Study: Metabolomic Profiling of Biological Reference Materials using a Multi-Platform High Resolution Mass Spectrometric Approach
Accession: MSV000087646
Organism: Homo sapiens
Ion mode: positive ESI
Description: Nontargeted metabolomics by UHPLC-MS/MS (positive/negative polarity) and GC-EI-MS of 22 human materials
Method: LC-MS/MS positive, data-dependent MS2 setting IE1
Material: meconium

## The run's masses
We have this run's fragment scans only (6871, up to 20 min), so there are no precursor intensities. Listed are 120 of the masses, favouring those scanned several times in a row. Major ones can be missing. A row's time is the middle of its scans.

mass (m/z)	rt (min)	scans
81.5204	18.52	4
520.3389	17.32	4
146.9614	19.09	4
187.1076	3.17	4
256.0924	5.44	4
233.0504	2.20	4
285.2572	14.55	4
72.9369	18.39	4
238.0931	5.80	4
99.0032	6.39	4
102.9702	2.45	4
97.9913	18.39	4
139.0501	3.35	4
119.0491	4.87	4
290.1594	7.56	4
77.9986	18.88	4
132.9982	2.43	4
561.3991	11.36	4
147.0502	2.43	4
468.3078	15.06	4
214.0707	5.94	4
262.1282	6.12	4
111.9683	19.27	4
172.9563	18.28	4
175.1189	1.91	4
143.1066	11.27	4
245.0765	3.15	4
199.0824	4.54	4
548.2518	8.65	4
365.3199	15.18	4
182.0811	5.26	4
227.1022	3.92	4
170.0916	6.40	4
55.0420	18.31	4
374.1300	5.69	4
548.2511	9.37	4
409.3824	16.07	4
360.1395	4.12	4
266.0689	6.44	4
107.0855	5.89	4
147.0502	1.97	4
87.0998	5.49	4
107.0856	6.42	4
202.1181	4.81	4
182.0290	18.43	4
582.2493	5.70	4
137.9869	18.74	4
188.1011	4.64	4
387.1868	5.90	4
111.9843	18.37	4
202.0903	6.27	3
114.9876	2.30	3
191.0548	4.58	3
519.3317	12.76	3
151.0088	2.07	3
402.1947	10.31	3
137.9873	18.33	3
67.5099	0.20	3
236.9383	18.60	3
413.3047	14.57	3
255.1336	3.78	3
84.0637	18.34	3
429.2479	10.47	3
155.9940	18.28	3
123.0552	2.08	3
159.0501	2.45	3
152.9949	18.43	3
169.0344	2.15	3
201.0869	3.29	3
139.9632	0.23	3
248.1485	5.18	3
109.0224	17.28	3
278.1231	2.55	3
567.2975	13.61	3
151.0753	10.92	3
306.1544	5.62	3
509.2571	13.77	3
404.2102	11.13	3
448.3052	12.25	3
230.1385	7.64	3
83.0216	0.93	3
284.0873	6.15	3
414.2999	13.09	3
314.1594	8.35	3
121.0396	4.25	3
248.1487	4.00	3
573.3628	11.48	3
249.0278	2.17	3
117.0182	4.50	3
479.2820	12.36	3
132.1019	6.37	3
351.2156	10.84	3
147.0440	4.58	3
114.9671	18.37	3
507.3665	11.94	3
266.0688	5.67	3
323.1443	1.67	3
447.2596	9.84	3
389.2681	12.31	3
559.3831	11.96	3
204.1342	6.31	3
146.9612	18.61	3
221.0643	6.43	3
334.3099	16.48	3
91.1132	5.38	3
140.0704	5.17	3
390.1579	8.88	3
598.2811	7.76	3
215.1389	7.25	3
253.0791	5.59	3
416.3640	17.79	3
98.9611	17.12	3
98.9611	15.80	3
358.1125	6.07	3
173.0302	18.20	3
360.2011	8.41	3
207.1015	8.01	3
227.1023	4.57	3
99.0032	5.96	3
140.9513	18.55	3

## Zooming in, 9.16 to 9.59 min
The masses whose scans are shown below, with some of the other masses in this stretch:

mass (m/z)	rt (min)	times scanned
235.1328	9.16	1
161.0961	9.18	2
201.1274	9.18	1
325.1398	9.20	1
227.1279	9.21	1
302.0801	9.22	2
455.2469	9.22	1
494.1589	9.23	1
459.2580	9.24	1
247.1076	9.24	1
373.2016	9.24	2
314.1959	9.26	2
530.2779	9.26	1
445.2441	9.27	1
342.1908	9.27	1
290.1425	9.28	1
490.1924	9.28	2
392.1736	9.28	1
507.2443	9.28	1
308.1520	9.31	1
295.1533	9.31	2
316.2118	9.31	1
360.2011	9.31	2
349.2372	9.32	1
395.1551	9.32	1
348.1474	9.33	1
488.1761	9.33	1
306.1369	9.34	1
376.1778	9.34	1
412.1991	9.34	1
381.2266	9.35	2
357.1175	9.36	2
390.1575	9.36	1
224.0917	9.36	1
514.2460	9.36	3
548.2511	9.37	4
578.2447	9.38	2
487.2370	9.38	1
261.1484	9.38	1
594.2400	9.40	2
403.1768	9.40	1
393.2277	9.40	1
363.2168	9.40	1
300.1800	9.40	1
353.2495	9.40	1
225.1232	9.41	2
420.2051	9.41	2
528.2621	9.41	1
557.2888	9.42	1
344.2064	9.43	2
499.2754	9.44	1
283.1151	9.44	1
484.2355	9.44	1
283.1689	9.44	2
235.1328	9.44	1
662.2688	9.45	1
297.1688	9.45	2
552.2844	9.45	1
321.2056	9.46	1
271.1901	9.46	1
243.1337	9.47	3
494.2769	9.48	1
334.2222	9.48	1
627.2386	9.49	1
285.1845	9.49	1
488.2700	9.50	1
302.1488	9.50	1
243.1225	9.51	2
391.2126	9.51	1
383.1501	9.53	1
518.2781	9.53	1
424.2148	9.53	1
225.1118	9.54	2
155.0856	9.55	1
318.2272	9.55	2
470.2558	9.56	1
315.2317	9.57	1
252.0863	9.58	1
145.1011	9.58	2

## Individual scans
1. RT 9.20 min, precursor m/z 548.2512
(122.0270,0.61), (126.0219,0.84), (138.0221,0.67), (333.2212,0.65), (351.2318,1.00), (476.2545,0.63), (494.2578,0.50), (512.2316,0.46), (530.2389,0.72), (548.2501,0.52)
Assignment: C25H42NO10S+; most likely C25H41NO10S as [M+H]+. No structure assigned. This scan alone may not settle the call. (p = 0.72).
Peak formulas, by exact mass: 548.2501 C25H42NO10S+ (precursor); 512.2316 C25H38NO8S+ (2 H2O lost); 351.2318 C24H31O2+; 333.2212 C24H29O+; 138.0221 C3H8NO3S+; 126.0219 C2H8NO3S+; 122.0270 C3H8NO2S+

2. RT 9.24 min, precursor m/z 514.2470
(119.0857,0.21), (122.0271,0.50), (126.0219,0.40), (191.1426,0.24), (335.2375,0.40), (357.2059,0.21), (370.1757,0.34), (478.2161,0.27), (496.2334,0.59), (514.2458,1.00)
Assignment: Small ions: 119.0857 C9H11+.

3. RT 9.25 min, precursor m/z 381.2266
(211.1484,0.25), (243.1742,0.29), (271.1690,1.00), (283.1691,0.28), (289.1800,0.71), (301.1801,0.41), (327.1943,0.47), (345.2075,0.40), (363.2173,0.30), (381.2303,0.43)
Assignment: Best ion formula, uncertain: C21H33O6+. (p = 0.66).
Peak formulas, by exact mass: 381.2303 C21H33O6+ (precursor); 363.2173 C21H31O5+ (H2O lost); 327.1943 C21H27O3+ (3 H2O lost); 301.1801 C19H25O3+; 289.1800 C18H25O3+ (C3H8O3 lost); 283.1691 C19H23O2+; 271.1690 C18H23O2+; 243.1742 C17H23O+ (C4H10O5 lost)

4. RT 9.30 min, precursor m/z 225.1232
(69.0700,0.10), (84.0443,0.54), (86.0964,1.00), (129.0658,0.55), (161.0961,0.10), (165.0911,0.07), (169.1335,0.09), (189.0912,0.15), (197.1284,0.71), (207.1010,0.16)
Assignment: Ion formula C11H17N2O3+; adduct and structure open. (p = 1.00).
Peak formulas, by exact mass: 197.1284 C10H17N2O2+ (CO lost); 169.1335 C9H17N2O+ (C2O2 lost); 165.0911 C10H13O2+ (CH4N2O lost); 129.0658 C5H9N2O2+ (C6H8O lost); 86.0964 C5H12N+ (C6H5NO3 lost); 84.0443 C4H6NO+ (C7H11NO2 lost); 69.0700 C5H9+ (C6H8N2O3 lost)

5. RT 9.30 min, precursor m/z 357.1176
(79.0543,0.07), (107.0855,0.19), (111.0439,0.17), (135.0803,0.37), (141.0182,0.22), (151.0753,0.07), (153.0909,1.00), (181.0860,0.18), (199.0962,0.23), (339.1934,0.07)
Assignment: Best ion formula, uncertain: C16H21O9+. (p = 0.78).
Peak formulas, by exact mass: 199.0962 C10H15O4+ (C6H6O5 lost); 181.0860 C10H13O3+ (C6H8O6 lost); 153.0909 C9H13O2+; 151.0753 C9H11O2+; 141.0182 C6H5O4+; 135.0803 C9H11O+; 111.0439 C6H7O2+; 107.0855 C8H11+; 79.0543 C6H7+

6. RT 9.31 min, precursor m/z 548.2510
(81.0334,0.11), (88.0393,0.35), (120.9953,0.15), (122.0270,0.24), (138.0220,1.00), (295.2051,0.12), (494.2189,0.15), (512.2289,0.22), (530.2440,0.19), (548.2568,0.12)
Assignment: C27H31FN9O3+ fits the precursor's mass; [M+H]+ of C27H30FN9O3. Structure not assigned.
Peak formulas, by exact mass: 548.2568 C27H31FN9O3+ (precursor); 530.2440 C27H29FN9O2+ (H2O lost); 512.2289 C27H28N8O3+•; 122.0270 C6H3FN2+•; 88.0393 C3H6NO2+; 81.0334 C5H5O+

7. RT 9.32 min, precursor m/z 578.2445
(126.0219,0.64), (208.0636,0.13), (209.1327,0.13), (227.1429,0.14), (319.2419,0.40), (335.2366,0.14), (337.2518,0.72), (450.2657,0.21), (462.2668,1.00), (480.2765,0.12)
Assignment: Ion formula C26H44NO9S2+; adduct and structure open. (p = 1.00). Class: Steroids and steroid derivatives.
Peak formulas, by exact mass: 480.2765 C26H42NO5S+ (H2O4S lost); 450.2657 C25H40NO4S+ (CH4O5S lost); 337.2518 C24H33O+; 335.2366 C24H31O+; 319.2419 C24H31+; 227.1429 C16H19O+; 209.1327 C16H17+; 208.0636 C7H14NO4S+; 126.0219 C2H8NO3S+

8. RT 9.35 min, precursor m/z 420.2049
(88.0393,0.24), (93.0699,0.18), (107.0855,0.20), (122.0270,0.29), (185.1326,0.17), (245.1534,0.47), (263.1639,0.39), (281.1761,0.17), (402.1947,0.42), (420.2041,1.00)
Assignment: C19H34NO7S+; most likely C19H33NO7S as [M+H]+. No structure assigned. (p = 0.93).
Peak formulas, by exact mass: 420.2041 C19H34NO7S+ (precursor); 402.1947 C19H32NO6S+ (H2O lost); 263.1639 C16H23O3+; 245.1534 C16H21O2+; 185.1326 C14H17+; 122.0270 C3H8NO2S+; 107.0855 C8H11+; 93.0699 C7H9+; 88.0393 C3H6NO2+

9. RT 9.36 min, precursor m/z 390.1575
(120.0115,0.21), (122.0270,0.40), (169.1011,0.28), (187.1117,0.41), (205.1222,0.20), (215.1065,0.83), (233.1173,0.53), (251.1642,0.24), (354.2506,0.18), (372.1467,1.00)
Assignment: Best ion formula, uncertain: C17H28NO7S+. (p = 0.59).
Peak formulas, by exact mass: 372.1467 C17H26NO6S+ (H2O lost); 251.1642 C15H23O3+ (C2H5NO4S lost); 233.1173 C14H17O3+; 215.1065 C14H15O2+; 205.1222 C13H17O2+ (C4H11NO5S lost); 187.1117 C13H15O+; 169.1011 C13H13+; 122.0270 C3H8NO2S+; 120.0115 C3H6NO2S+

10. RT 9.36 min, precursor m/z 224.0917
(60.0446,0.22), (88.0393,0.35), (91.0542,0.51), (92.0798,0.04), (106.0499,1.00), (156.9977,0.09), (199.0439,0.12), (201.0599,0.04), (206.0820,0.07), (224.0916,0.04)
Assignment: C11H14NO4+; most likely C11H13NO4 as [M+H]+. No structure assigned. (p = 0.97). Class: Carboxylic acids and derivatives.
Peak formulas, by exact mass: 224.0916 C11H14NO4+ (precursor); 206.0820 C11H12NO3+ (H2O lost); 106.0499 C3H8NO3+ (C8H6O lost); 91.0542 C7H7+ (C4H7NO4 lost); 88.0393 C3H6NO2+ (C8H8O2 lost); 60.0446 C2H6NO+ (C9H8O3 lost)
Ranked candidates for C11H13NO4 [M+H]+: phenylacetylserine, O=C(Cc1ccccc1)NC(CO)C(=O)O, p=0.22; not listed, p=0.78

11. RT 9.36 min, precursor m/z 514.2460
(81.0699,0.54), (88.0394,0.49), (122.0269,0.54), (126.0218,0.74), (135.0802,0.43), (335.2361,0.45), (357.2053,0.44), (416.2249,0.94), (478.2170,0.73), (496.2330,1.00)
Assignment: Small ions: 135.0802 C9H11O+, 88.0394 C3H6NO2+, 81.0699 C6H9+.

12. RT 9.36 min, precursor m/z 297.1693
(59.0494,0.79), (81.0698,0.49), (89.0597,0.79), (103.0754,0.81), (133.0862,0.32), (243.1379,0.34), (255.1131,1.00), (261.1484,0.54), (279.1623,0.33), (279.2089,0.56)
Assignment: Best ion formula, uncertain: C16H25O5+. (p = 0.89).
Peak formulas, by exact mass: 261.1484 C16H21O3+ (2 H2O lost); 243.1379 C16H19O2+ (3 H2O lost); 133.0862 C6H13O3+ (C10H12O2 lost); 103.0754 C5H11O2+ (C11H14O3 lost); 89.0597 C4H9O2+; 81.0698 C6H9+; 59.0494 C3H7O+

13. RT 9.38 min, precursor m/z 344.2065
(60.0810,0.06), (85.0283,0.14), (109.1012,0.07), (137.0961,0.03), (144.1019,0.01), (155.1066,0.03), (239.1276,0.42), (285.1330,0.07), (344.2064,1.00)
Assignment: Ion formula C17H30NO6+; adduct and structure open. (p = 0.99). Class: Fatty Acyls.
Peak formulas, by exact mass: 344.2064 C17H30NO6+ (precursor); 285.1330 C14H21O6+ (C3H9N lost); 239.1276 C13H19O4+ (C4H11NO2 lost); 155.1066 C9H15O2+ (C8H15NO4 lost); 137.0961 C9H13O+; 109.1012 C8H13+; 85.0283 C4H5O2+; 60.0810 C3H10N+

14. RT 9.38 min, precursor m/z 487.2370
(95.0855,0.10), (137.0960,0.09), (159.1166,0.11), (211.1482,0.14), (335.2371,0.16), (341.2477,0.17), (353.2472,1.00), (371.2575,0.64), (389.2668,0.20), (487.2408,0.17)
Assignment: Small ions: 159.1166 C12H15+, 137.0960 C9H13O+, 95.0855 C7H11+. Formula candidates: C25H35N4O4S+ 0.38.

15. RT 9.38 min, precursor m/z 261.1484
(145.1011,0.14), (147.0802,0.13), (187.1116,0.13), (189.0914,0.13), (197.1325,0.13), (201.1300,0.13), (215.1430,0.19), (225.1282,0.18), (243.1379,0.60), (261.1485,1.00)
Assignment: Ion formula C16H21O3+; adduct and structure open. (p = 1.00).
Peak formulas, by exact mass: 261.1485 C16H21O3+ (precursor); 243.1379 C16H19O2+ (H2O lost); 225.1282 C16H17O+ (2 H2O lost); 215.1430 C15H19O+ (CH2O2 lost); 197.1325 C15H17+ (CH2O2 + H2O lost); 189.0914 C12H13O2+ (C4H8O lost); 187.1116 C13H15O+ (C3H6O2 lost); 147.0802 C10H11O+ (C6H10O2 lost); 145.1011 C11H13+ (C5H8O3 lost)

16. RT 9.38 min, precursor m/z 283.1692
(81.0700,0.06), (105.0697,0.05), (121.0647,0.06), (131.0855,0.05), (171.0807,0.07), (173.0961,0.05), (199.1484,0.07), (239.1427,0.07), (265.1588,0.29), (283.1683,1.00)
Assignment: Ion formula C19H23O2+; adduct and structure open. (p = 1.00).
Peak formulas, by exact mass: 283.1683 C19H23O2+ (precursor); 265.1588 C19H21O+ (H2O lost); 239.1427 C17H19O+ (C2H4O lost); 199.1484 C15H19+ (C4H4O2 lost); 173.0961 C12H13O+ (C7H10O lost); 171.0807 C12H11O+ (C7H12O lost); 131.0855 C10H11+ (C9H12O2 lost); 121.0647 C8H9O+ (C11H14O lost); 105.0697 C8H9+ (C11H14O2 lost); 81.0700 C6H9+
Ranked candidates: CC12CC(=O)C3C(CCC4CC(=O)C=CC43C)C1CCC2=O as [M+H-H2O]+, p=0.15; Androsta-1, 4, 6-triene-3, 17-dione, CC12C=CC(=O)C=C1C=CC1C2CCC2(C)C(=O)CCC12 as [M+H]+, p=0.05; CC1=C2C=CC3(C)C(=O)CCC3C2CC2CCC(=O)C=C12 as [M+H]+, p=0.03; not listed, p=0.77

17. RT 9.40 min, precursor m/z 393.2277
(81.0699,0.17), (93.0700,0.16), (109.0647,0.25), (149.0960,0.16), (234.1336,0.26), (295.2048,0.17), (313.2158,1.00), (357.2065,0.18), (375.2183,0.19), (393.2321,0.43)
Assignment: Ion formula C22H33O6+; adduct and structure open. (p = 1.00).
Peak formulas, by exact mass: 357.2065 C22H29O4+ (2 H2O lost); 313.2158 C21H29O2+ (CH4O4 lost); 295.2048 C21H27O+; 149.0960 C10H13O+; 109.0647 C7H9O+; 93.0700 C7H9+; 81.0699 C6H9+

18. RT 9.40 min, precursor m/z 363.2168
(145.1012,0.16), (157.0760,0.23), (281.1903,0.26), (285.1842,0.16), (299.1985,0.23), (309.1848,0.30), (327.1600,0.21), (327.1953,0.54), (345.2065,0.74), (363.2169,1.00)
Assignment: Ion formula C21H31O5+; adduct and structure open. (p = 1.00).
Peak formulas, by exact mass: 363.2169 C21H31O5+ (precursor); 345.2065 C21H29O4+ (H2O lost); 327.1953 C21H27O3+ (2 H2O lost); 309.1848 C21H25O2+ (3 H2O lost); 285.1842 C19H25O2+ (C2H6O3 lost); 281.1903 C20H25O+; 145.1012 C11H13+

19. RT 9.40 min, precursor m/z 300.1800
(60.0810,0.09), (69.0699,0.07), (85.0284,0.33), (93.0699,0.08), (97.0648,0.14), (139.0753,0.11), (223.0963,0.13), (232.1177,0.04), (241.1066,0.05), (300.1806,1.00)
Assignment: Lipid: CAR 8:2;O (C15H25NO5, [M+H]+).
Peak formulas, by exact mass: 300.1806 C15H26NO5+ (precursor); 241.1066 C12H17O5+ (C3H9N lost); 232.1177 C10H18NO5+ (C5H8 lost); 223.0963 C12H15O4+; 139.0753 C8H11O2+ (C7H15NO3 lost); 97.0648 C6H9O+; 93.0699 C7H9+; 85.0284 C4H5O2+; 69.0699 C5H9+; 60.0810 C3H10N+

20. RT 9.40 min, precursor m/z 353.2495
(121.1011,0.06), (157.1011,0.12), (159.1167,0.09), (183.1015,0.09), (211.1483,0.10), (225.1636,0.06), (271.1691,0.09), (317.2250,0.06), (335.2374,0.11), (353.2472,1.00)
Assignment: Small ions: 121.1011 C9H13+.

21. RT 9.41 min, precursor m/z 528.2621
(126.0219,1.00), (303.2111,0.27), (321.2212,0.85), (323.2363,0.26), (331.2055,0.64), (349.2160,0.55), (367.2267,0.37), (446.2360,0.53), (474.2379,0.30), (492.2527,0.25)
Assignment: C26H42NO8S+; most likely C26H41NO8S as [M+H]+. No structure assigned. (p = 0.94). Class: Steroids and steroid derivatives.
Peak formulas, by exact mass: 446.2360 C25H36NO4S+; 367.2267 C24H31O3+; 349.2160 C24H29O2+; 331.2055 C24H27O+; 323.2363 C23H31O+; 321.2212 C23H29O+; 303.2111 C23H27+; 126.0219 C2H8NO3S+
Ranked candidates for C26H41NO8S [M+H]+: CC(CCC(=O)NCCS(=O)(=O)O)C1CCC2C3C(=O)CC4CC(O)CCC4(C(=O)O)C3CCC12C (in silico), p=0.13; CC(CCC(=O)NCCS(=O)(=O)O)C1CCC2C3C(=O)CC4CC(O)CCC4(C)C3CCC12C(=O)O (in silico), p=0.05; CC(CCC(=O)NCCS(=O)(=O)O)C1CCC2C3CCC4CC(O)CCC4(C(=O)O)C3CC(=O)C12C (in silico), p=0.03; not listed, p=0.79

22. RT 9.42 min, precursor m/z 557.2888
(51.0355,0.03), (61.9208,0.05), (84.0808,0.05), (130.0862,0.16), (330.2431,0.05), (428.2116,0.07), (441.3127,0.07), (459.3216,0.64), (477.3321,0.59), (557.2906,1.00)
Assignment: Neutral losses: SO3 to 477.3321. Small ions: 130.0862 C6H12NO2+, 84.0808 C5H10N+.

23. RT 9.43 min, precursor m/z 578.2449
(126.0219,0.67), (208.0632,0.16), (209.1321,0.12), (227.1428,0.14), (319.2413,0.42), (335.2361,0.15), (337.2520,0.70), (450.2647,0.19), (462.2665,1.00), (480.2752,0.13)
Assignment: Ion formula C26H44NO9S2+; adduct and structure open. (p = 1.00). Class: Steroids and steroid derivatives.
Peak formulas, by exact mass: 337.2520 C24H33O+; 335.2361 C24H31O+; 319.2413 C24H31+; 227.1428 C16H19O+; 209.1321 C16H17+; 208.0632 C7H14NO4S+; 126.0219 C2H8NO3S+

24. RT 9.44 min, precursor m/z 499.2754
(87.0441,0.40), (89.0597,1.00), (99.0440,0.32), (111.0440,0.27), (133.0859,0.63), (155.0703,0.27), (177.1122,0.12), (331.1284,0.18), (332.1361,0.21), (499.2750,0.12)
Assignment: C22H43O12+; most likely C22H42O12 as [M+H]+. No structure assigned. (p = 0.91).
Peak formulas, by exact mass: 499.2750 C22H43O12+ (precursor); 177.1122 C8H17O4+; 155.0703 C8H11O3+; 133.0859 C6H13O3+; 111.0440 C6H7O2+; 99.0440 C5H7O2+; 89.0597 C4H9O2+; 87.0441 C4H7O2+
Ranked candidates for C22H42O12 [M+H]+: OCCOCCOCCOCCOC1COC2C(OCCOCCOCCOCCO)COC12, p=0.43; O=C(CCCCC(=O)OCCOCCOCCOCCO)OCCOCCOCCOCCO, p=0.11; not listed, p=0.46

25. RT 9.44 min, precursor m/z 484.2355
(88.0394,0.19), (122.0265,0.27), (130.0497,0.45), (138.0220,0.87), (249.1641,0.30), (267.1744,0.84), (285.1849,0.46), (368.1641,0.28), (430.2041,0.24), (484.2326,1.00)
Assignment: Neutral losses: 3 H2O to 430.2041. Formula candidates: C24H38NO7S+ 0.61. The first would be C24H37NO7S as [M+H]+. If C24H38NO7S+: fragment formulas: 430.2041 C24H32NO4S+, 285.1849 C19H25O2+, 267.1744 C19H23O+, 249.1641 C19H21+, 138.0220 C3H8NO3S+, 130.0497 C5H8NO3+, 122.0265 C3H8NO2S+, 88.0394 C3H6NO2+.

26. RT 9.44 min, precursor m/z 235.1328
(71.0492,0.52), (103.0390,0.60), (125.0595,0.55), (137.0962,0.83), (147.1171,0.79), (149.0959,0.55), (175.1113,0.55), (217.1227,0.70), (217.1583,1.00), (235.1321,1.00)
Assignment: Ion formula C14H19O3+; adduct and structure open. (p = 1.00).
Peak formulas, by exact mass: 235.1321 C14H19O3+ (precursor); 217.1227 C14H17O2+ (H2O lost); 175.1113 C12H15O+ (C2H4O2 lost); 149.0959 C10H13O+ (C4H6O2 lost); 147.1171 C11H15+ (C3H4O3 lost); 137.0962 C9H13O+ (C5H6O2 lost); 125.0595 C7H9O2+ (C7H10O lost); 103.0390 C4H7O3+ (C10H12 lost); 71.0492 C4H7O+ (C10H12O2 lost)

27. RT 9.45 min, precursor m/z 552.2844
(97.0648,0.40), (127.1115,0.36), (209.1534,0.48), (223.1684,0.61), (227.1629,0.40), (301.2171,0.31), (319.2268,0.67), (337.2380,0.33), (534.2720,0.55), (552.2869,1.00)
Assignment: Small ions: 127.1115 C8H15O+, 97.0648 C6H9O+.

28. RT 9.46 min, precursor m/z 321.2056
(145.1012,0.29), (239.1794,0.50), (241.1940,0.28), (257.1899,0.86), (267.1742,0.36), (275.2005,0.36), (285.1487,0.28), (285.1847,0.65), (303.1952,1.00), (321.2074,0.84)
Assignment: Ion formula C19H29O4+; adduct and structure open. (p = 1.00).
Peak formulas, by exact mass: 321.2074 C19H29O4+ (precursor); 303.1952 C19H27O3+ (H2O lost); 285.1847 C19H25O2+ (2 H2O lost); 275.2005 C18H27O2+ (CH2O2 lost); 267.1742 C19H23O+ (3 H2O lost); 257.1899 C18H25O+ (CH2O2 + H2O lost); 241.1940 C18H25+ (CH4O4 lost); 239.1794 C18H23+; 145.1012 C11H13+ (C8H16O4 lost)

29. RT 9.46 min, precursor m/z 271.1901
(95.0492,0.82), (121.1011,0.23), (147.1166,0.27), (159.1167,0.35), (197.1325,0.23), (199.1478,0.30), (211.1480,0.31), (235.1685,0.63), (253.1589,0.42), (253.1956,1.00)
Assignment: Best ion formula, uncertain: C15H27O4+. (p = 0.85).
Peak formulas, by exact mass: 235.1685 C15H23O2+ (2 H2O lost); 199.1478 C15H19+; 159.1167 C12H15+; 147.1166 C11H15+; 121.1011 C9H13+ (C6H14O4 lost); 95.0492 C6H7O+ (C9H20O3 lost)
Ranked candidates for C15H26O4 [M+H]+: CC1=C2C(O)C(C(C)CO)C(O)CC2(C)C(O)CC1, p=0.21; CC1CCC2C(C)(C)CC(C)(CO)C2(O)C1C(=O)O, p=0.13; CC1C(O)CCC2(C)CCC3C(O)C12OC3(C)CO, p=0.05; not listed, p=0.61

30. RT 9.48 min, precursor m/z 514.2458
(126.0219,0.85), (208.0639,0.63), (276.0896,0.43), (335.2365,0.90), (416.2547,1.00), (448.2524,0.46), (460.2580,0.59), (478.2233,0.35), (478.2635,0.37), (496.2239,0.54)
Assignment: Formula candidates: C25H40NO8S+ 0.16.

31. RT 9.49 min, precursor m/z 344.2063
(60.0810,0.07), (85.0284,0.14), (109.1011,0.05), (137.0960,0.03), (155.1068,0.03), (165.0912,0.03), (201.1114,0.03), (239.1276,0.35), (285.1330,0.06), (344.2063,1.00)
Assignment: Ion formula C17H30NO6+; adduct and structure open. (p = 1.00). Class: Fatty Acyls.
Peak formulas, by exact mass: 344.2063 C17H30NO6+ (precursor); 285.1330 C14H21O6+ (C3H9N lost); 239.1276 C13H19O4+ (C4H11NO2 lost); 201.1114 C10H17O4+ (C7H13NO2 lost); 165.0912 C10H13O2+ (C7H17NO4 lost); 155.1068 C9H15O2+ (C8H15NO4 lost); 137.0960 C9H13O+; 109.1011 C8H13+; 85.0284 C4H5O2+; 60.0810 C3H10N+

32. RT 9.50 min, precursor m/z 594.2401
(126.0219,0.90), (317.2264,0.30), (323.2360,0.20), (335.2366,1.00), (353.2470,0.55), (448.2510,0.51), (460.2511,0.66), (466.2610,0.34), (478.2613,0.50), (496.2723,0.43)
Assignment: C26H44NO10S2+; most likely C26H43NO10S2 as [M+H]+. No structure assigned. (p = 0.78). Class: Steroids and steroid derivatives.
Peak formulas, by exact mass: 496.2723 C26H42NO6S+ (H2O4S lost); 466.2610 C25H40NO5S+ (CH4O5S lost); 448.2510 C25H38NO4S+; 353.2470 C24H33O2+; 335.2366 C24H31O+; 323.2360 C23H31O+; 317.2264 C24H29+; 126.0219 C2H8NO3S+

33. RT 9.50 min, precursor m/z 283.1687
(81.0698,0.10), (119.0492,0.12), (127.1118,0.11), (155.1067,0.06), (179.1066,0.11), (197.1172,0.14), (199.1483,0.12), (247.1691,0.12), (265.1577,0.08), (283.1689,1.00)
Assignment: Best ion formula, uncertain: C19H23O2+. May be an in-source fragment. (p = 0.83).
Peak formulas, by exact mass: 283.1689 C19H23O2+ (precursor); 265.1577 C19H21O+ (H2O lost); 199.1483 C15H19+ (C4H4O2 lost); 179.1066 C11H15O2+ (C8H8 lost); 155.1067 C9H15O2+ (C10H8 lost); 127.1118 C8H15O+ (C11H8O lost); 119.0492 C8H7O+ (C11H16O lost); 81.0698 C6H9+

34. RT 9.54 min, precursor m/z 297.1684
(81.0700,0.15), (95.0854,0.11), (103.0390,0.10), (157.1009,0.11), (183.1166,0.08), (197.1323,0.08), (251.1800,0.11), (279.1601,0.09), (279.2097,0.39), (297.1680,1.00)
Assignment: Best ion formula, uncertain: C16H25O5+. This scan alone may not settle the call. (p = 0.80).
Peak formulas, by exact mass: 297.1680 C16H25O5+ (precursor); 197.1323 C15H17+; 183.1166 C14H15+; 157.1009 C12H13+; 103.0390 C4H7O3+ (C12H18O2 lost); 95.0854 C7H11+; 81.0700 C6H9+

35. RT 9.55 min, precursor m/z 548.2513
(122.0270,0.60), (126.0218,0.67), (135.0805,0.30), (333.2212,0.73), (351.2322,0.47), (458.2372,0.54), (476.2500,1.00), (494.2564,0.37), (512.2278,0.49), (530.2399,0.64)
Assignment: Neutral losses: H2O to 530.2399. Small ions: 135.0805 C9H11O+.

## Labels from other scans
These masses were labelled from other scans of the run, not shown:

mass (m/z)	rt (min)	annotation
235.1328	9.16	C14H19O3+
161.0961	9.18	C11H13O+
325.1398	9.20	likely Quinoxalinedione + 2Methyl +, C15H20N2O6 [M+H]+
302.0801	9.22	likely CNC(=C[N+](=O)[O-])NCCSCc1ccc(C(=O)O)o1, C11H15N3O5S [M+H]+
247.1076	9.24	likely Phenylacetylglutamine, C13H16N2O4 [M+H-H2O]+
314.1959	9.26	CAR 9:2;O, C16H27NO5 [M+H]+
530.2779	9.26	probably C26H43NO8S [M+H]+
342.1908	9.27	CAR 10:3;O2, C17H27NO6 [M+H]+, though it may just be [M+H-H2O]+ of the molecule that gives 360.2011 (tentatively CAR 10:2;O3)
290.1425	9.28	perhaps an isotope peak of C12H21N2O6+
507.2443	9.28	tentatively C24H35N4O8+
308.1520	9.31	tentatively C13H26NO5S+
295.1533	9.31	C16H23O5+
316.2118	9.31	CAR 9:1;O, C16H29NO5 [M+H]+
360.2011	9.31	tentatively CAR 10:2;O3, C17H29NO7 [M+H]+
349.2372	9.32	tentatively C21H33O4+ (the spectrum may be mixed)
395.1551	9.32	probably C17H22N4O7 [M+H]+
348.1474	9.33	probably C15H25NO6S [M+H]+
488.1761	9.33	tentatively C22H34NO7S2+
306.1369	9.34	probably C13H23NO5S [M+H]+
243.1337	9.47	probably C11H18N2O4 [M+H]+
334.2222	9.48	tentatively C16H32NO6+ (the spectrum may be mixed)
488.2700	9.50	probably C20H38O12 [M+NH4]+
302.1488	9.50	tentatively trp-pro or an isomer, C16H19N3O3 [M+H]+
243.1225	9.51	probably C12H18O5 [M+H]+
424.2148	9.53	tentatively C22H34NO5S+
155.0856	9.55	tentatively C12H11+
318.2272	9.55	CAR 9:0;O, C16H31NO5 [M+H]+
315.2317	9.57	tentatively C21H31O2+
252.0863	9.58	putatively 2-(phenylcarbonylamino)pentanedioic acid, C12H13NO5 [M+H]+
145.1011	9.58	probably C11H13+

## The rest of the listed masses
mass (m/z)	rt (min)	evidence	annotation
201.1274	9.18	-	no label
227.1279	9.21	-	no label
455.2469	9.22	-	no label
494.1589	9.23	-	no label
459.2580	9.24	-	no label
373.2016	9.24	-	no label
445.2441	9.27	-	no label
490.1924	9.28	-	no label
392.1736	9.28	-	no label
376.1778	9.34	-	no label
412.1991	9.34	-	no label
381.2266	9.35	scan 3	tentatively C21H33O6+
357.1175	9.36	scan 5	tentatively C16H21O9+
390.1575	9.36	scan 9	tentatively C17H28NO7S+
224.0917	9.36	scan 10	probably C11H13NO4 [M+H]+
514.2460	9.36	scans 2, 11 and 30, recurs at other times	no label (perhaps background, or a peak's tail)
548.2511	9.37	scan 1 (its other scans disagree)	probably C25H41NO10S [M+H]+
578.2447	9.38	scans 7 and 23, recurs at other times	C26H44NO9S2+ (perhaps background, or a peak's tail)
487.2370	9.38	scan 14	no label
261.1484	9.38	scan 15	C16H21O3+
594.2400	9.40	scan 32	probably C26H43NO10S2 [M+H]+
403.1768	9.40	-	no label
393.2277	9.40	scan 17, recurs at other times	C22H33O6+ (perhaps background, or a peak's tail)
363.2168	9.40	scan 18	C21H31O5+
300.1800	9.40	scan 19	CAR 8:2;O, C15H25NO5 [M+H]+
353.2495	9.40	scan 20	no label
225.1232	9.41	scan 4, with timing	probably [M+H-H2O]+ of the molecule that gives 243.1337 (C11H18N2O4)
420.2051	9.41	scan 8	probably C19H33NO7S [M+H]+
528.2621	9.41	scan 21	probably C26H41NO8S [M+H]+
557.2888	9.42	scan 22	no label
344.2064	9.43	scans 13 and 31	C17H30NO6+
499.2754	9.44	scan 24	probably C22H42O12 [M+H]+
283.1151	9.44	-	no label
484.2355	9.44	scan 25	no label
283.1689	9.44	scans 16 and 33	C19H23O2+
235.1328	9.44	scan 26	C14H19O3+
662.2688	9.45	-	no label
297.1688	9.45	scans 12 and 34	tentatively C16H25O5+
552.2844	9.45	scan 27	no label
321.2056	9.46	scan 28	C19H29O4+
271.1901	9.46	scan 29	tentatively C15H27O4+
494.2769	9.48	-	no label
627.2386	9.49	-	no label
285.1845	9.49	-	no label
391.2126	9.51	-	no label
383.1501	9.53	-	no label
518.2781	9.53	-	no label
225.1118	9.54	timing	probably [M+H-H2O]+ of the molecule that gives 243.1225 (C12H18O5)
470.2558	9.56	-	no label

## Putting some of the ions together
- At 9.47 min, 2 masses probably come from one molecule, C11H18N2O4: 243.1337 [M+H]+ and 225.1232 [M+H-H2O]+.
- At 9.51 min, 2 masses probably come from one molecule, C12H18O5: 243.1225 [M+H]+ and 225.1118 [M+H-H2O]+.